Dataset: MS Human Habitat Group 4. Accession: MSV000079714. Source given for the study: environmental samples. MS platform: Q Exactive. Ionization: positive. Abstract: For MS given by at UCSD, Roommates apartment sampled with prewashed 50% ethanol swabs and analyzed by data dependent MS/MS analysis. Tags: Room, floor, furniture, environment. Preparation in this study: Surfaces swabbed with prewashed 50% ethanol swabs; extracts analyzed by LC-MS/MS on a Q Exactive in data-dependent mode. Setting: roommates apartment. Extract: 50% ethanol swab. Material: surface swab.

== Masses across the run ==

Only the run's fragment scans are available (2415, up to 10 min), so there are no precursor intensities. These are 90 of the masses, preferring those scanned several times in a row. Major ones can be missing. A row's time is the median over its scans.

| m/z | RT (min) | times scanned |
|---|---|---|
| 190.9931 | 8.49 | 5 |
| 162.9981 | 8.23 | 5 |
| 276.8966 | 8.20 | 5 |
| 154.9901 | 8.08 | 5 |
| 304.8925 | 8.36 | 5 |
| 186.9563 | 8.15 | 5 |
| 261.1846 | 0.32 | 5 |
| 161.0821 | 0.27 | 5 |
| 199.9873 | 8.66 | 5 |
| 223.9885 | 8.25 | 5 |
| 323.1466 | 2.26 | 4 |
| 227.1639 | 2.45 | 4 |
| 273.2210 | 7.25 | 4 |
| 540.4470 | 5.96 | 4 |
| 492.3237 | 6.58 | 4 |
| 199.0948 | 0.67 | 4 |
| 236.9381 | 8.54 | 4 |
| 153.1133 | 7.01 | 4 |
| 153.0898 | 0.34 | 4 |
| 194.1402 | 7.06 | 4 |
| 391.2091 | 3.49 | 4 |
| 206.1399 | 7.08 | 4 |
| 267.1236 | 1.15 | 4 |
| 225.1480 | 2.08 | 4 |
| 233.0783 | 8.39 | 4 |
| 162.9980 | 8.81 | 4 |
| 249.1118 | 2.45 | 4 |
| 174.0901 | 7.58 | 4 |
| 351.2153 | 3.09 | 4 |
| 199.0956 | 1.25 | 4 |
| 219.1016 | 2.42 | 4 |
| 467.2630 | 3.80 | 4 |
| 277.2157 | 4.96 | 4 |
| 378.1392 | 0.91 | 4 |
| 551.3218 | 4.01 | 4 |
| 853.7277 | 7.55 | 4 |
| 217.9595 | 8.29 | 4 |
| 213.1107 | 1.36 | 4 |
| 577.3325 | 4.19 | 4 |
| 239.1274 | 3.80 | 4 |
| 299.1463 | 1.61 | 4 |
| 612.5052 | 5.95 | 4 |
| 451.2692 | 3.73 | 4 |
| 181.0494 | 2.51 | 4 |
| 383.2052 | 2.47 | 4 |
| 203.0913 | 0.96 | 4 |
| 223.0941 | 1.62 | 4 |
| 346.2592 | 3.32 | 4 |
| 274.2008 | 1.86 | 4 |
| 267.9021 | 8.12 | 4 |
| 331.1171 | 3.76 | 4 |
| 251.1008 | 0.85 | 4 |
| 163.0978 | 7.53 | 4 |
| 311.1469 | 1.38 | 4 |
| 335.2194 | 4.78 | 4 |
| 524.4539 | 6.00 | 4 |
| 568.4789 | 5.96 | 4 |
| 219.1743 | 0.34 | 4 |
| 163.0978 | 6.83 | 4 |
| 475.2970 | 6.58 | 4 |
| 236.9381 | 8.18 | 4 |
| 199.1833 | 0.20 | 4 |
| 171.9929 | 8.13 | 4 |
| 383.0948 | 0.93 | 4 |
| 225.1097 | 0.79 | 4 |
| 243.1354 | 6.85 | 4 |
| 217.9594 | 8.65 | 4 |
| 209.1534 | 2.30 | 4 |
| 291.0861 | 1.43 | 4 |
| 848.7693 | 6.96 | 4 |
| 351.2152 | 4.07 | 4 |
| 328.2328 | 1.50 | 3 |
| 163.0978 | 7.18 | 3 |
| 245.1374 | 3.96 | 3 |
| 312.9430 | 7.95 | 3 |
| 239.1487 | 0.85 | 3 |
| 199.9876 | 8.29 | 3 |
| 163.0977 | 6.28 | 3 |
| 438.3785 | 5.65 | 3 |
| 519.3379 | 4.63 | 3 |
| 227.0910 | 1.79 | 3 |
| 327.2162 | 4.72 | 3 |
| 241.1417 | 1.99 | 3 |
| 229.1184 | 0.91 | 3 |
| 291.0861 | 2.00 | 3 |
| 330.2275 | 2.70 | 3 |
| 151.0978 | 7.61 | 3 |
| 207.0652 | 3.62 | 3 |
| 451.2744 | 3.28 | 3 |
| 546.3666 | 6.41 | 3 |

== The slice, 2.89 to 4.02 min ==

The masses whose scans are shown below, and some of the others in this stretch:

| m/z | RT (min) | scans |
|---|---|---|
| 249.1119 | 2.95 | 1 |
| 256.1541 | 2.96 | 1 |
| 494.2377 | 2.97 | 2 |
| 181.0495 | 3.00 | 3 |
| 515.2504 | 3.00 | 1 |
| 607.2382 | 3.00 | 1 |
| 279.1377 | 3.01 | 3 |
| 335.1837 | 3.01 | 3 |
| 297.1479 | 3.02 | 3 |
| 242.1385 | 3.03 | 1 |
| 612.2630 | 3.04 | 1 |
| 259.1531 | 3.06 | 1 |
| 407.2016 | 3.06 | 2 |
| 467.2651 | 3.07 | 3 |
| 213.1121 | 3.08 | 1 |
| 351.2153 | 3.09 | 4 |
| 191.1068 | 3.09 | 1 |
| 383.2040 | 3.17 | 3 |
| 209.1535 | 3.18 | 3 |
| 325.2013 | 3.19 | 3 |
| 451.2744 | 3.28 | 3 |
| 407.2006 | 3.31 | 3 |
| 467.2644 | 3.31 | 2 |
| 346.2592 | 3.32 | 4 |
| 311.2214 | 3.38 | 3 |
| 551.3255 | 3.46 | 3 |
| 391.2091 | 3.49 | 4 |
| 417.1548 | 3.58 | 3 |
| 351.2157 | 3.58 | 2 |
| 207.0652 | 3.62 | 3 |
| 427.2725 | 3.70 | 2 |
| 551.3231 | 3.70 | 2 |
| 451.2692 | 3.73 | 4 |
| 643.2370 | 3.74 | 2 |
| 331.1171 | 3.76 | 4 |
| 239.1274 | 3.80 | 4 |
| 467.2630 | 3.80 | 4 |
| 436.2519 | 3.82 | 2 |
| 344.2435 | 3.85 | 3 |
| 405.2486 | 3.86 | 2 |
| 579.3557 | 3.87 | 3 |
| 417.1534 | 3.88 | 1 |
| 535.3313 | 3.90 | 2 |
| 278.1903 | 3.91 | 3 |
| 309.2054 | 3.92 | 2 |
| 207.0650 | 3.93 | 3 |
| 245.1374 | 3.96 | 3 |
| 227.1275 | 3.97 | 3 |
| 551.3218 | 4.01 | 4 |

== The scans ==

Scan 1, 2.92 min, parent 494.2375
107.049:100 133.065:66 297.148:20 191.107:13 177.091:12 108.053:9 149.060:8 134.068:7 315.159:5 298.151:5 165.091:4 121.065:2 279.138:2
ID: C25H32O9, seen as [M+NH4]+. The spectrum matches 1,7-bis(4-hydroxyphenyl)-5-[(2R,3R,4S,5S,6R)-3,4,5-trihydroxy-6-(hydroxymethyl)oxan-2-yl]oxyheptan-3-one, O=C(CCc1ccc(O)cc1)CC(CCc1ccc(O)cc1)OC1OC(CO)C(O)C(O)C1O (MSI level 2). No standard was run, so an isomer is possible. Belongs to Phenylpropanoids and polyketides / Diarylheptanoids.
Fragment ions:
m/z 107.049 C7H7O+
m/z 121.065 C8H9O+
m/z 133.065 C9H9O+
m/z 149.060 C9H9O2+
m/z 165.091 C10H13O2+
m/z 177.091 C11H13O2+
m/z 191.107 C12H15O2+
m/z 297.148 C19H21O3+ (loss of C6H15NO6)
m/z 315.159 C19H23O4+ (loss of C6H13NO5)

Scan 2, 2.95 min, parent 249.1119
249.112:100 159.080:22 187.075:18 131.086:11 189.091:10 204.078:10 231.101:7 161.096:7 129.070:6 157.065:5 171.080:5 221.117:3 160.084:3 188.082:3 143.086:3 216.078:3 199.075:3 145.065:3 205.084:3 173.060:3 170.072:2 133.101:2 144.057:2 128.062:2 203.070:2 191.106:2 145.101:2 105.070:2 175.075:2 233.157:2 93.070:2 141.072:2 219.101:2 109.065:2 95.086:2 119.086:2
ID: Level 3: related to the [M+H-H2O]+ ion of 1-[3-hydroxy-2-(2-hydroxypropan-2-yl)-2,3-dihydro-1-benzofuran-5-yl]ethanone, CC(=O)c1ccc2c(c1)C(O)C(C(C)(C)O)O2, with +CH2O (+30.0106 Da). That gives C14H17O4+. The scaffold is a hypothesis.
Fragment ions:
m/z 93.070 C7H9+ (loss of C7H8O4)
m/z 95.086 C7H11+ (loss of C7H6O4)
m/z 105.070 C8H9+ (loss of C6H8O4)
m/z 119.086 C9H11+ (loss of C5H6O4)
m/z 129.070 C10H9+ (loss of C4H8O4)
m/z 131.086 C10H11+ (loss of C4H6O4)
m/z 133.101 C10H13+ (loss of C4H4O4)
m/z 144.057 C10H8O+•
m/z 145.065 C10H9O+ (loss of C4H8O3)
m/z 145.101 C11H13+ (loss of C3H4O4)
m/z 157.065 C11H9O+ (loss of C3H8O3)
m/z 159.080 C11H11O+ (loss of C3H6O3)
m/z 161.096 C11H13O+ (loss of C3H4O3)
m/z 171.080 C12H11O+ (loss of C2H6O3)
m/z 175.075 C11H11O2+ (loss of C3H6O2)
m/z 187.075 C12H11O2+ (loss of C2H6O2)
m/z 189.091 C12H13O2+ (loss of C2H4O2)
m/z 199.075 C13H11O2+
m/z 204.078 C12H12O3+•
m/z 216.078 C13H12O3+•
m/z 219.101 C13H15O3+ (loss of CH2O)
m/z 231.101 C14H15O3+ (loss of H2O)
m/z 249.112 precursor

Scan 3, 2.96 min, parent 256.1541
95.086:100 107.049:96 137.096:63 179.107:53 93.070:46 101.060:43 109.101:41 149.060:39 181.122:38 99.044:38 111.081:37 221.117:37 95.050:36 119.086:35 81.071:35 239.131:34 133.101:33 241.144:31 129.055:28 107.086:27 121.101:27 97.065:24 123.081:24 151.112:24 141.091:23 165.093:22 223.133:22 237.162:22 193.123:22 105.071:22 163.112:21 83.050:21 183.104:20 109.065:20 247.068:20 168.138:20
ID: Ion formula probably C13H22NO4+.
Fragment ions:
m/z 81.071 C6H9+ (loss of C7H13NO4)
m/z 83.050 C5H7O+ (loss of C8H15NO3)
m/z 93.070 C7H9+ (loss of C6H13NO4)
m/z 95.050 C6H7O+ (loss of C7H15NO3)
m/z 95.086 C7H11+ (loss of C6H11NO4)
m/z 97.065 C6H9O+ (loss of C7H13NO3)
m/z 99.044 C5H7O2+ (loss of C8H15NO2)
m/z 101.060 C5H9O2+ (loss of C8H13NO2)
m/z 107.049 C7H7O+ (loss of C6H15NO3)
m/z 107.086 C8H11+ (loss of C5H11NO4)
m/z 109.065 C7H9O+ (loss of C6H13NO3)
m/z 109.101 C8H13+ (loss of C5H9NO4)
m/z 111.081 C7H11O+ (loss of C6H11NO3)
m/z 119.086 C9H11+ (loss of C4H11NO4)
m/z 129.055 C6H9O3+ (loss of C7H13NO)
m/z 133.101 C10H13+ (loss of C3H9NO4)
m/z 137.096 C9H13O+ (loss of C4H9NO3)
m/z 141.091 C8H13O2+ (loss of C5H9NO2)
m/z 151.112 C10H15O+ (loss of C3H7NO3)
m/z 163.112 C11H15O+ (loss of C2H7NO3)
m/z 168.138 C10H18NO+ (loss of C3H4O3)
m/z 179.107 C11H15O2+ (loss of C2H7NO2)
m/z 181.122 C11H17O2+ (loss of C2H5NO2)
m/z 183.104 C13H13N+•
m/z 193.123 C12H17O2+ (loss of CH5NO2)
m/z 221.117 C13H17O3+ (loss of H2O + NH3)

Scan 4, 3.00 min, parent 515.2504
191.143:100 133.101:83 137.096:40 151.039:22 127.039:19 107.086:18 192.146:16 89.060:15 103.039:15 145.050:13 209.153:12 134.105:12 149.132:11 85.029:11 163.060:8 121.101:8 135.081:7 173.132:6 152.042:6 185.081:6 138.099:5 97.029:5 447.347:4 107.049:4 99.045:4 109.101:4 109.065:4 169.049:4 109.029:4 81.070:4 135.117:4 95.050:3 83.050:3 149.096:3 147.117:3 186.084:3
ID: Likely formula C25H38O11 ([M+H]+, ion C25H39O11+). Likely class: Saccharolipids.
Candidates for C25H38O11 [M+H]+, with the chance of each:
CC1=CC(=O)CC(C)(C)C1C=CC(C)OC1OC(CO)C(O)C(OC(=O)CC(C)(O)CC(=O)O)C1O (in silico) 0.08
CC1=CC(=O)CC(C)(C)C1C=CC(C)OC1OC(COC(=O)CC(C)(O)CC(=O)O)C(O)C(O)C1O (in silico) 0.07
not listed 0.85
Fragment ions:
m/z 85.029 C4H5O2+
m/z 89.060 C4H9O2+
m/z 97.029 C5H5O2+
m/z 99.045 C5H7O2+
m/z 103.039 C4H7O3+
m/z 107.049 C7H7O+
m/z 107.086 C8H11+
m/z 109.101 C8H13+
m/z 127.039 C6H7O3+
m/z 133.101 C10H13+
m/z 137.096 C9H13O+
m/z 145.050 C6H9O4+
m/z 149.132 C11H17+
m/z 151.039 C8H7O3+
m/z 163.060 C6H11O5+
m/z 173.132 C13H17+
m/z 185.081 C9H13O4+
m/z 191.143 C13H19O+
m/z 209.153 C13H21O2+

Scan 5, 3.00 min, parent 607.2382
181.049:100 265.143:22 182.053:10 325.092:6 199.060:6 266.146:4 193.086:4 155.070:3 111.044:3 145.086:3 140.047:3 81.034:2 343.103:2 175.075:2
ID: Composition C30H39O13+; not identified further.
Fragment ions:
m/z 181.049 C9H9O4+
m/z 193.086 C11H13O3+
m/z 199.060 C9H11O5+
m/z 265.143 C15H21O4+
m/z 325.092 C15H17O8+

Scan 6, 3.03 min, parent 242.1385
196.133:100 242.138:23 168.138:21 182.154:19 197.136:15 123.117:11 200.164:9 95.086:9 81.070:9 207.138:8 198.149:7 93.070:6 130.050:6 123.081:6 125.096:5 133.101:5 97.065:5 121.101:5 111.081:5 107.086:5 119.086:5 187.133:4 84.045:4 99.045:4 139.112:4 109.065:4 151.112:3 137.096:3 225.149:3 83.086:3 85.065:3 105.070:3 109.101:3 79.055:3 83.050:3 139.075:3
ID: Likely formula C12H19NO4 ([M+H]+, ion C12H20NO4+).
Candidates for C12H19NO4 [M+H]+, with the chance of each:
CCC(C)(C)C(=O)C(=O)N1CCCC1C(=O)O 0.07
CCCCCCC(=O)N1C(=O)CCC1C(=O)O (in silico) 0.04
not listed 0.89
Fragment ions:
m/z 81.070 C6H9+ (loss of C6H11NO4)
m/z 84.045 C4H6NO+ (loss of C8H14O3)
m/z 93.070 C7H9+ (loss of C5H11NO4)
m/z 95.086 C7H11+ (loss of C5H9NO4)
m/z 97.065 C6H9O+ (loss of C6H11NO3)
m/z 99.045 C5H7O2+ (loss of C7H13NO2)
m/z 107.086 C8H11+ (loss of C4H9NO4)
m/z 111.081 C7H11O+ (loss of C5H9NO3)
m/z 119.086 C9H11+ (loss of C3H9NO4)
m/z 123.117 C9H15+ (loss of C3H5NO4)
m/z 130.050 C5H8NO3+ (loss of C7H12O)
m/z 133.101 C10H13+ (loss of C2H7NO4)
m/z 168.138 C10H18NO+ (loss of C2H2O3)
m/z 187.133 C10H19O3+ (loss of C2HNO)
m/z 196.133 C11H18NO2+ (loss of CH2O2)
m/z 198.149 C11H20NO2+ (loss of CO2)
m/z 242.138 precursor

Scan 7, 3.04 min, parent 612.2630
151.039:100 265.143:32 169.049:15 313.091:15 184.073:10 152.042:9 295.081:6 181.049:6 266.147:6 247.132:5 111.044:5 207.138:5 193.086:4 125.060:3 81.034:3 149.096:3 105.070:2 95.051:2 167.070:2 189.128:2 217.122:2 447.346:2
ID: Likely formula C29H38O13 ([M+NH4]+, ion C29H42NO13+).
Candidates for C29H38O13 [M+NH4]+, with the chance of each:
COc1cc(C(=O)OCC2OC(OC3CC4(C)COC(C)(C3)C4(O)C=CC(C)=CC(=O)O)C(O)C(O)C2O)ccc1O 0.44
not listed 0.56
Fragment ions:
m/z 111.044 C6H7O2+
m/z 151.039 C8H7O3+
m/z 169.049 C8H9O4+
m/z 181.049 C9H9O4+
m/z 193.086 C11H13O3+
m/z 207.138 C13H19O2+
m/z 247.132 C15H19O3+
m/z 265.143 C15H21O4+
m/z 295.081 C14H15O7+
m/z 313.091 C14H17O8+

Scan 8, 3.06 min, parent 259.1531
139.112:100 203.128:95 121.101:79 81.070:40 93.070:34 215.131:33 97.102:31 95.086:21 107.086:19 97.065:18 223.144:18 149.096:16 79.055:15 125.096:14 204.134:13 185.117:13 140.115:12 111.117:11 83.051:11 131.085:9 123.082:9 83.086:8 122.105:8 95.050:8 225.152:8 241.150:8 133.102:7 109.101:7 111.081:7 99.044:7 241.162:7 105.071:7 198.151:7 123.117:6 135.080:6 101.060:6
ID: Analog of 10-Methoxy-10-oxodecanoic acid (COC(=O)CCCCCCCCC(=O)O); mass difference +42.0106, +C2H2O. So [M+H]+ of C13H22O5. Treat the relationship as a lead only.
Fragment ions:
m/z 79.055 C6H7+ (loss of C7H16O5)
m/z 81.070 C6H9+ (loss of C7H14O5)
m/z 83.086 C6H11+ (loss of C7H12O5)
m/z 93.070 C7H9+ (loss of C6H14O5)
m/z 95.086 C7H11+ (loss of C6H12O5)
m/z 97.065 C6H9O+ (loss of C7H14O4)
m/z 97.102 C7H13+ (loss of C6H10O5)
m/z 99.044 C5H7O2+ (loss of C8H16O3)
m/z 107.086 C8H11+ (loss of C5H12O5)
m/z 111.081 C7H11O+ (loss of C6H12O4)
m/z 111.117 C8H15+ (loss of C5H8O5)
m/z 131.085 C10H11+
m/z 139.112 C9H15O+ (loss of C4H8O4)
m/z 149.096 C10H13O+
m/z 185.117 C10H17O3+ (loss of C3H6O2)
m/z 203.128 C10H19O4+ (loss of C3H4O)

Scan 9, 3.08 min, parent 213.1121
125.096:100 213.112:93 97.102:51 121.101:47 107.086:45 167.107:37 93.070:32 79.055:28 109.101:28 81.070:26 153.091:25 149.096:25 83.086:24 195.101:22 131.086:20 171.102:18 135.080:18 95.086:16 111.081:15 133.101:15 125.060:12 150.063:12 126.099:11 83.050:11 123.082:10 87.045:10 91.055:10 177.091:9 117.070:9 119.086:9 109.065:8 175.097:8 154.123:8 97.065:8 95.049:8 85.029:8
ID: Composition C11H17O4+; not identified further.
Fragment ions:
m/z 79.055 C6H7+ (loss of C5H10O4)
m/z 81.070 C6H9+ (loss of C5H8O4)
m/z 83.086 C6H11+ (loss of C5H6O4)
m/z 85.029 C4H5O2+ (loss of C7H12O2)
m/z 87.045 C4H7O2+ (loss of C7H10O2)
m/z 91.055 C7H7+ (loss of C4H10O4)
m/z 93.070 C7H9+ (loss of C4H8O4)
m/z 95.049 C6H7O+ (loss of C5H10O3)
m/z 95.086 C7H11+ (loss of C4H6O4)
m/z 97.065 C6H9O+ (loss of C5H8O3)
m/z 97.102 C7H13+ (loss of C4H4O4)
m/z 107.086 C8H11+ (loss of C3H6O4)
m/z 109.065 C7H9O+ (loss of C4H8O3)
m/z 109.101 C8H13+ (loss of C3H4O4)
m/z 111.081 C7H11O+ (loss of C4H6O3)
m/z 117.070 C9H9+
m/z 119.086 C9H11+ (loss of C2H6O4)
m/z 125.060 C7H9O2+ (loss of C4H8O2)
m/z 131.086 C10H11+
m/z 133.101 C10H13+ (loss of CH4O4)
m/z 149.096 C10H13O+ (loss of CH2O2 + H2O)
m/z 153.091 C9H13O2+ (loss of C2H4O2)
m/z 167.107 C10H15O2+ (loss of CH2O2)
m/z 171.102 C9H15O3+ (loss of C2H2O)
m/z 175.097 C8H15O4+ (loss of C3H2)
m/z 177.091 C11H13O2+ (loss of 2 H2O)
m/z 195.101 C11H15O3+ (loss of H2O)
m/z 213.112 precursor

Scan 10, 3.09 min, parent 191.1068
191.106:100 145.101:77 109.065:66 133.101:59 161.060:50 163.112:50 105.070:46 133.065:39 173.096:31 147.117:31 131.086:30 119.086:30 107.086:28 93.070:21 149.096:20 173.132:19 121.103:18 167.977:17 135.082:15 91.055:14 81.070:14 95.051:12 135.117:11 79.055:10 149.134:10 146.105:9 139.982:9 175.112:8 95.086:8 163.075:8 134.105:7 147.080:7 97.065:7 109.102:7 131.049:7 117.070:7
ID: Composition C12H15O2+; not identified further.
Fragment ions:
m/z 79.055 C6H7+ (loss of C6H8O2)
m/z 81.070 C6H9+ (loss of C6H6O2)
m/z 91.055 C7H7+ (loss of C5H8O2)
m/z 93.070 C7H9+ (loss of C5H6O2)
m/z 95.086 C7H11+ (loss of C5H4O2)
m/z 97.065 C6H9O+ (loss of C6H6O)
m/z 105.070 C8H9+ (loss of C4H6O2)
m/z 107.086 C8H11+ (loss of C4H4O2)
m/z 109.065 C7H9O+ (loss of C5H6O)
m/z 109.102 C8H13+ (loss of C4H2O2)
m/z 117.070 C9H9+ (loss of C3H6O2)
m/z 119.086 C9H11+ (loss of C3H4O2)
m/z 131.049 C9H7O+ (loss of C3H8O)
m/z 131.086 C10H11+ (loss of C2H4O2)
m/z 133.065 C9H9O+ (loss of C3H6O)
m/z 133.101 C10H13+ (loss of C2H2O2)
m/z 135.117 C10H15+ (loss of C2O2)
m/z 145.101 C11H13+ (loss of CH2O2)
m/z 147.080 C10H11O+ (loss of C2H4O)
m/z 147.117 C11H15+ (loss of CO2)
m/z 149.096 C10H13O+ (loss of C2H2O)
m/z 161.060 C10H9O2+ (loss of C2H6)
m/z 163.075 C10H11O2+ (loss of C2H4)
m/z 163.112 C11H15O+ (loss of CO)
m/z 173.096 C12H13O+ (loss of H2O)
m/z 191.106 precursor

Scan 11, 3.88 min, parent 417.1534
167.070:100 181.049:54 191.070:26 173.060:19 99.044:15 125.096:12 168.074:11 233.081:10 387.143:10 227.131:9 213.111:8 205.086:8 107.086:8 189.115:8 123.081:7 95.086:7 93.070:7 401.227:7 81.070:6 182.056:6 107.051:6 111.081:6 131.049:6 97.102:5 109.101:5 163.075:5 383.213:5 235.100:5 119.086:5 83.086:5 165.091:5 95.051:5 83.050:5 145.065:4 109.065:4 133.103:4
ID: Likely formula C22H24O8 ([M+H]+, ion C22H25O8+).
Candidates, with the chance of each:
COc1cc(C2OCC3C(c4cc(OC)c5c(c4)OCO5)OCC23)cc(OC)c1O as [M+H]+ 0.07
COc1cc(C2OCC3C(c4cc(OC)c(O)c(OC)c4)OCC23)cc(C=O)c1O as [M+H]+ 0.04
Ciwujiatone, COc1cc(C(=O)C2COC(c3cc(OC)c(O)c(OC)c3)C2CO)cc(OC)c1O as [M+H-H2O]+ 0.04
1-Acetoxypinoresinol, COc1cc(C2OCC3(OC(C)=O)C(c4ccc(O)c(OC)c4)OCC23)ccc1O as [M+H]+ 0.04
not listed 0.81
Fragment ions:
m/z 81.070 C6H9+
m/z 83.050 C5H7O+
m/z 83.086 C6H11+
m/z 93.070 C7H9+
m/z 95.086 C7H11+
m/z 97.102 C7H13+
m/z 99.044 C5H7O2+
m/z 107.086 C8H11+
m/z 109.065 C7H9O+
m/z 109.101 C8H13+
m/z 111.081 C7H11O+
m/z 119.086 C9H11+
m/z 131.049 C9H7O+
m/z 145.065 C10H9O+
m/z 163.075 C10H11O2+
m/z 165.091 C10H13O2+
m/z 167.070 C9H11O3+
m/z 173.060 C11H9O2+
m/z 181.049 C9H9O4+
m/z 191.070 C11H11O3+
m/z 205.086 C12H13O3+
m/z 213.111 C11H17O4+
m/z 233.081 C13H13O4+ (loss of C9H12O4)
m/z 387.143 C21H23O7+ (loss of CH2O)

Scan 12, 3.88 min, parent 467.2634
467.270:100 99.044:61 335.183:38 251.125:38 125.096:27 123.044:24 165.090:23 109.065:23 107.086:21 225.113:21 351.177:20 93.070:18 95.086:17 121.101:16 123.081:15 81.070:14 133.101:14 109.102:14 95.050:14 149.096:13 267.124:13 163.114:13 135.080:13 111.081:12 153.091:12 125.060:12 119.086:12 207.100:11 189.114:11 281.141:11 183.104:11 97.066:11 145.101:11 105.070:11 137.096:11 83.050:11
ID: Fragments with one fitting formula: 149.096 C10H13O+, 145.101 C11H13+, 137.096 C9H13O+, 133.101 C10H13+, 125.060 C7H9O2+, 119.086 C9H11+, 111.081 C7H11O+, 109.102 C8H13+, 109.065 C7H9O+, 107.086 C8H11+, 105.070 C8H9+, 99.044 C5H7O2+, 95.086 C7H11+, 93.070 C7H9+, 83.050 C5H7O+, 81.070 C6H9+. No confident formula. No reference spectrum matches.

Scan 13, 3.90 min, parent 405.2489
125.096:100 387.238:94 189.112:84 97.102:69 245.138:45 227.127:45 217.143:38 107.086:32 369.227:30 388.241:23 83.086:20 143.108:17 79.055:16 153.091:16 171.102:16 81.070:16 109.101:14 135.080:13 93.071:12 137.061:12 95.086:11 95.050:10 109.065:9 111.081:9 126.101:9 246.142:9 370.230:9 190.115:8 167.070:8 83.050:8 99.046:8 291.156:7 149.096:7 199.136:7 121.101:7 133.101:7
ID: Ion formula probably C20H37O8+.
Fragment ions:
m/z 79.055 C6H7+
m/z 81.070 C6H9+
m/z 83.050 C5H7O+
m/z 83.086 C6H11+
m/z 95.050 C6H7O+
m/z 95.086 C7H11+
m/z 97.102 C7H13+
m/z 107.086 C8H11+
m/z 109.065 C7H9O+
m/z 109.101 C8H13+
m/z 111.081 C7H11O+
m/z 133.101 C10H13+
m/z 149.096 C10H13O+
m/z 153.091 C9H13O2+
m/z 167.070 C9H11O3+
m/z 171.102 C9H15O3+
m/z 189.112 C9H17O4+
m/z 217.143 C11H21O4+ (loss of C9H16O4)
m/z 227.127 C12H19O4+ (loss of C8H18O4)
m/z 245.138 C12H21O5+ (loss of C8H16O3)
m/z 369.227 C20H33O6+ (loss of 2 H2O)
m/z 387.238 C20H35O7+ (loss of H2O)

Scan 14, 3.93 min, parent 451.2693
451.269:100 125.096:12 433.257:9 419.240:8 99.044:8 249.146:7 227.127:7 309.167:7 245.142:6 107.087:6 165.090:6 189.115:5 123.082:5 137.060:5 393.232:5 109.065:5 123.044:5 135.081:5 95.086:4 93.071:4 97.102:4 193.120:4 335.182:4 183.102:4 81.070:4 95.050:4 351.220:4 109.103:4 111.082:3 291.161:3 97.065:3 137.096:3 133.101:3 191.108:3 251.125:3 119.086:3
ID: Fragments with one fitting formula: 137.096 C9H13O+, 133.101 C10H13+, 123.044 C7H7O2+, 119.086 C9H11+, 109.065 C7H9O+, 99.044 C5H7O2+, 97.102 C7H13+, 97.065 C6H9O+, 95.086 C7H11+, 95.050 C6H7O+, 81.070 C6H9+. No confident formula. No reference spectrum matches.

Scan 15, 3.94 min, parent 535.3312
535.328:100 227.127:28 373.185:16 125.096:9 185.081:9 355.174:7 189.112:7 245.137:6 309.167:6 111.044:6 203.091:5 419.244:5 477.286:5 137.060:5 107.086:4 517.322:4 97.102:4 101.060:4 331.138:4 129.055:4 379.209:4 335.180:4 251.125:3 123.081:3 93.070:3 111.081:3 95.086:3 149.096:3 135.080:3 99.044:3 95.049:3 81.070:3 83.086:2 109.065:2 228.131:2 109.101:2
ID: Losses from the precursor: H2O to 517.322. Fragments with one fitting formula: 149.096 C10H13O+, 129.055 C6H9O3+, 111.081 C7H11O+, 111.044 C6H7O2+, 109.101 C8H13+, 109.065 C7H9O+, 107.086 C8H11+, 101.060 C5H9O2+, 99.044 C5H7O2+, 97.102 C7H13+, 95.086 C7H11+, 95.049 C6H7O+, 93.070 C7H9+, 83.086 C6H11+, 81.070 C6H9+. No confident formula. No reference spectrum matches.

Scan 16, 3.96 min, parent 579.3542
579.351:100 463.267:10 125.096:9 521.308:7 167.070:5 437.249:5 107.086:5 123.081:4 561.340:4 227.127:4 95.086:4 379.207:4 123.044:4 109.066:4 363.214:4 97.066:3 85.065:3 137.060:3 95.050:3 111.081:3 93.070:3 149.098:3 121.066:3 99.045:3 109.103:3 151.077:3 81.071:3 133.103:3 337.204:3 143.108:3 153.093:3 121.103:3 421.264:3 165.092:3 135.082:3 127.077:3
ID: Fragments with one fitting formula: 123.044 C7H7O2+, 111.081 C7H11O+, 107.086 C8H11+, 95.086 C7H11+, 95.050 C6H7O+, 93.070 C7H9+, 85.065 C5H9O+. No confident formula. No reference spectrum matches.

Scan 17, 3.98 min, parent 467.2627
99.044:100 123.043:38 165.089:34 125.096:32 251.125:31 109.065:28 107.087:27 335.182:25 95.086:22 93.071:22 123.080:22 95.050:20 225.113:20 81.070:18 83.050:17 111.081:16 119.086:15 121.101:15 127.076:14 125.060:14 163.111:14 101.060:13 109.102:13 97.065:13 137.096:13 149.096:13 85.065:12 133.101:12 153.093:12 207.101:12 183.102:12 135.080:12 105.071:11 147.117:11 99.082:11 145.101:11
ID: Fragments with one fitting formula: 163.111 C11H15O+, 149.096 C10H13O+, 147.117 C11H15+, 145.101 C11H13+, 137.096 C9H13O+, 133.101 C10H13+, 127.076 C7H11O2+, 125.060 C7H9O2+, 119.086 C9H11+, 111.081 C7H11O+, 109.102 C8H13+, 109.065 C7H9O+, 101.060 C5H9O2+, 99.044 C5H7O2+, 97.065 C6H9O+, 95.086 C7H11+, 95.050 C6H7O+, 83.050 C5H7O+, 81.070 C6H9+. No confident formula. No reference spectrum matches.

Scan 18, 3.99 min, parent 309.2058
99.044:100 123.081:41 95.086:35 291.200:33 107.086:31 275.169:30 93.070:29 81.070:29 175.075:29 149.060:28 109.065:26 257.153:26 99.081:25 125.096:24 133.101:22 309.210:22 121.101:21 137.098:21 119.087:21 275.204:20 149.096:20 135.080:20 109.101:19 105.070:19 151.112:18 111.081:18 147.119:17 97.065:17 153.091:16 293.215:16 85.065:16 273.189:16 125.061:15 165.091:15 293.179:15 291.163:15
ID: Likely formula C18H28O4 ([M+H]+, ion C18H29O4+).
Fragment ions:
m/z 81.070 C6H9+
m/z 85.065 C5H9O+
m/z 93.070 C7H9+
m/z 95.086 C7H11+
m/z 97.065 C6H9O+
m/z 99.044 C5H7O2+
m/z 99.081 C6H11O+
m/z 105.070 C8H9+
m/z 107.086 C8H11+
m/z 109.065 C7H9O+
m/z 109.101 C8H13+
m/z 111.081 C7H11O+ (loss of C11H18O3)
m/z 133.101 C10H13+ (loss of C8H16O4)
m/z 149.060 C9H9O2+ (loss of C9H20O2)
m/z 149.096 C10H13O+ (loss of C8H16O3)
m/z 151.112 C10H15O+ (loss of C8H14O3)
m/z 153.091 C9H13O2+ (loss of C9H16O2)
m/z 165.091 C10H13O2+ (loss of C8H16O2)
m/z 257.153 C17H21O2+

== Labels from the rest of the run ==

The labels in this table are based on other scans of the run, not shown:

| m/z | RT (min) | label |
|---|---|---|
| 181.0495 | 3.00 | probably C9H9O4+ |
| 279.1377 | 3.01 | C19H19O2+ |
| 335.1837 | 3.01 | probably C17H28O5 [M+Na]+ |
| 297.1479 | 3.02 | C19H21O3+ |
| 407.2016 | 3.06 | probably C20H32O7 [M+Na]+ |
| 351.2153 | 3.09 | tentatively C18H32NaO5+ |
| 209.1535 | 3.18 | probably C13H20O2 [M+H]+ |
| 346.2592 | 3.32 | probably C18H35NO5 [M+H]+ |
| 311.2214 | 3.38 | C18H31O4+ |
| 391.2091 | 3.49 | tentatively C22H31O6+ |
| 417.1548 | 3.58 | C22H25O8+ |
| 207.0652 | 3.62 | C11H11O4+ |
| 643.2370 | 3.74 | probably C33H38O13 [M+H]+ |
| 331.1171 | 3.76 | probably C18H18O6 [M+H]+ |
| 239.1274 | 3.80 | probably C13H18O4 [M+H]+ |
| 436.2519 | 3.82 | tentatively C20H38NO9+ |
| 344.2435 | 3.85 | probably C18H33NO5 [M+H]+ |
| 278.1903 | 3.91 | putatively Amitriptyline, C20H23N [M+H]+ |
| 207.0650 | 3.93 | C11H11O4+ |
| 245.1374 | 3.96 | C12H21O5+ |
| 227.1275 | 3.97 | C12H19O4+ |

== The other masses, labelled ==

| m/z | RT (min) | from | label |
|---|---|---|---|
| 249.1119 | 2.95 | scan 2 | C14H17O4+ |
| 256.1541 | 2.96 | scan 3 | tentatively C13H22NO4+ |
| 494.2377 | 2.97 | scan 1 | putatively 1,7-bis(4-hydroxyphenyl)-5-[(2R,3R,4S,5S,6R)-3,4,5-trihydroxy-6-(hydroxymethyl)oxan-2-yl]oxyheptan-3-one or an isomer, C25H32O9 [M+NH4]+ |
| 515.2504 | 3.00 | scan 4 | probably C25H38O11 [M+H]+ |
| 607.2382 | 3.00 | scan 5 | C30H39O13+ |
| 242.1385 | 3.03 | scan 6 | probably C12H19NO4 [M+H]+ |
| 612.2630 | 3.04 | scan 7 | probably C29H38O13 [M+NH4]+ |
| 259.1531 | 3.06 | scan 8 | probably C13H22O5 [M+H]+ |
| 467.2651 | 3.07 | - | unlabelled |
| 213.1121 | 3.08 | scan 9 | C11H17O4+ |
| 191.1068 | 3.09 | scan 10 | C12H15O2+ |
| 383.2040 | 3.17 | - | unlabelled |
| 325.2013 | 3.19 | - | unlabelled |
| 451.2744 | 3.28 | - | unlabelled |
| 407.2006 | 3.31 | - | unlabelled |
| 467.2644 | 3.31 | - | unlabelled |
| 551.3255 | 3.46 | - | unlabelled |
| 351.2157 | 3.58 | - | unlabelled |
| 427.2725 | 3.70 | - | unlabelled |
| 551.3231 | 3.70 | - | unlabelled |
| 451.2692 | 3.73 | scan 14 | unlabelled |
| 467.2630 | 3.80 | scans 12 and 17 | unlabelled |
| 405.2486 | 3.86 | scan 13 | tentatively C20H37O8+ |
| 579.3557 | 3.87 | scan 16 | unlabelled |
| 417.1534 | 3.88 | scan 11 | probably C22H24O8 [M+H]+ |
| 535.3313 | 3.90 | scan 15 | unlabelled |
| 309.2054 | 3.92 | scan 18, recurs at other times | probably C18H28O4 [M+H]+ (perhaps background, or a peak's tail) |
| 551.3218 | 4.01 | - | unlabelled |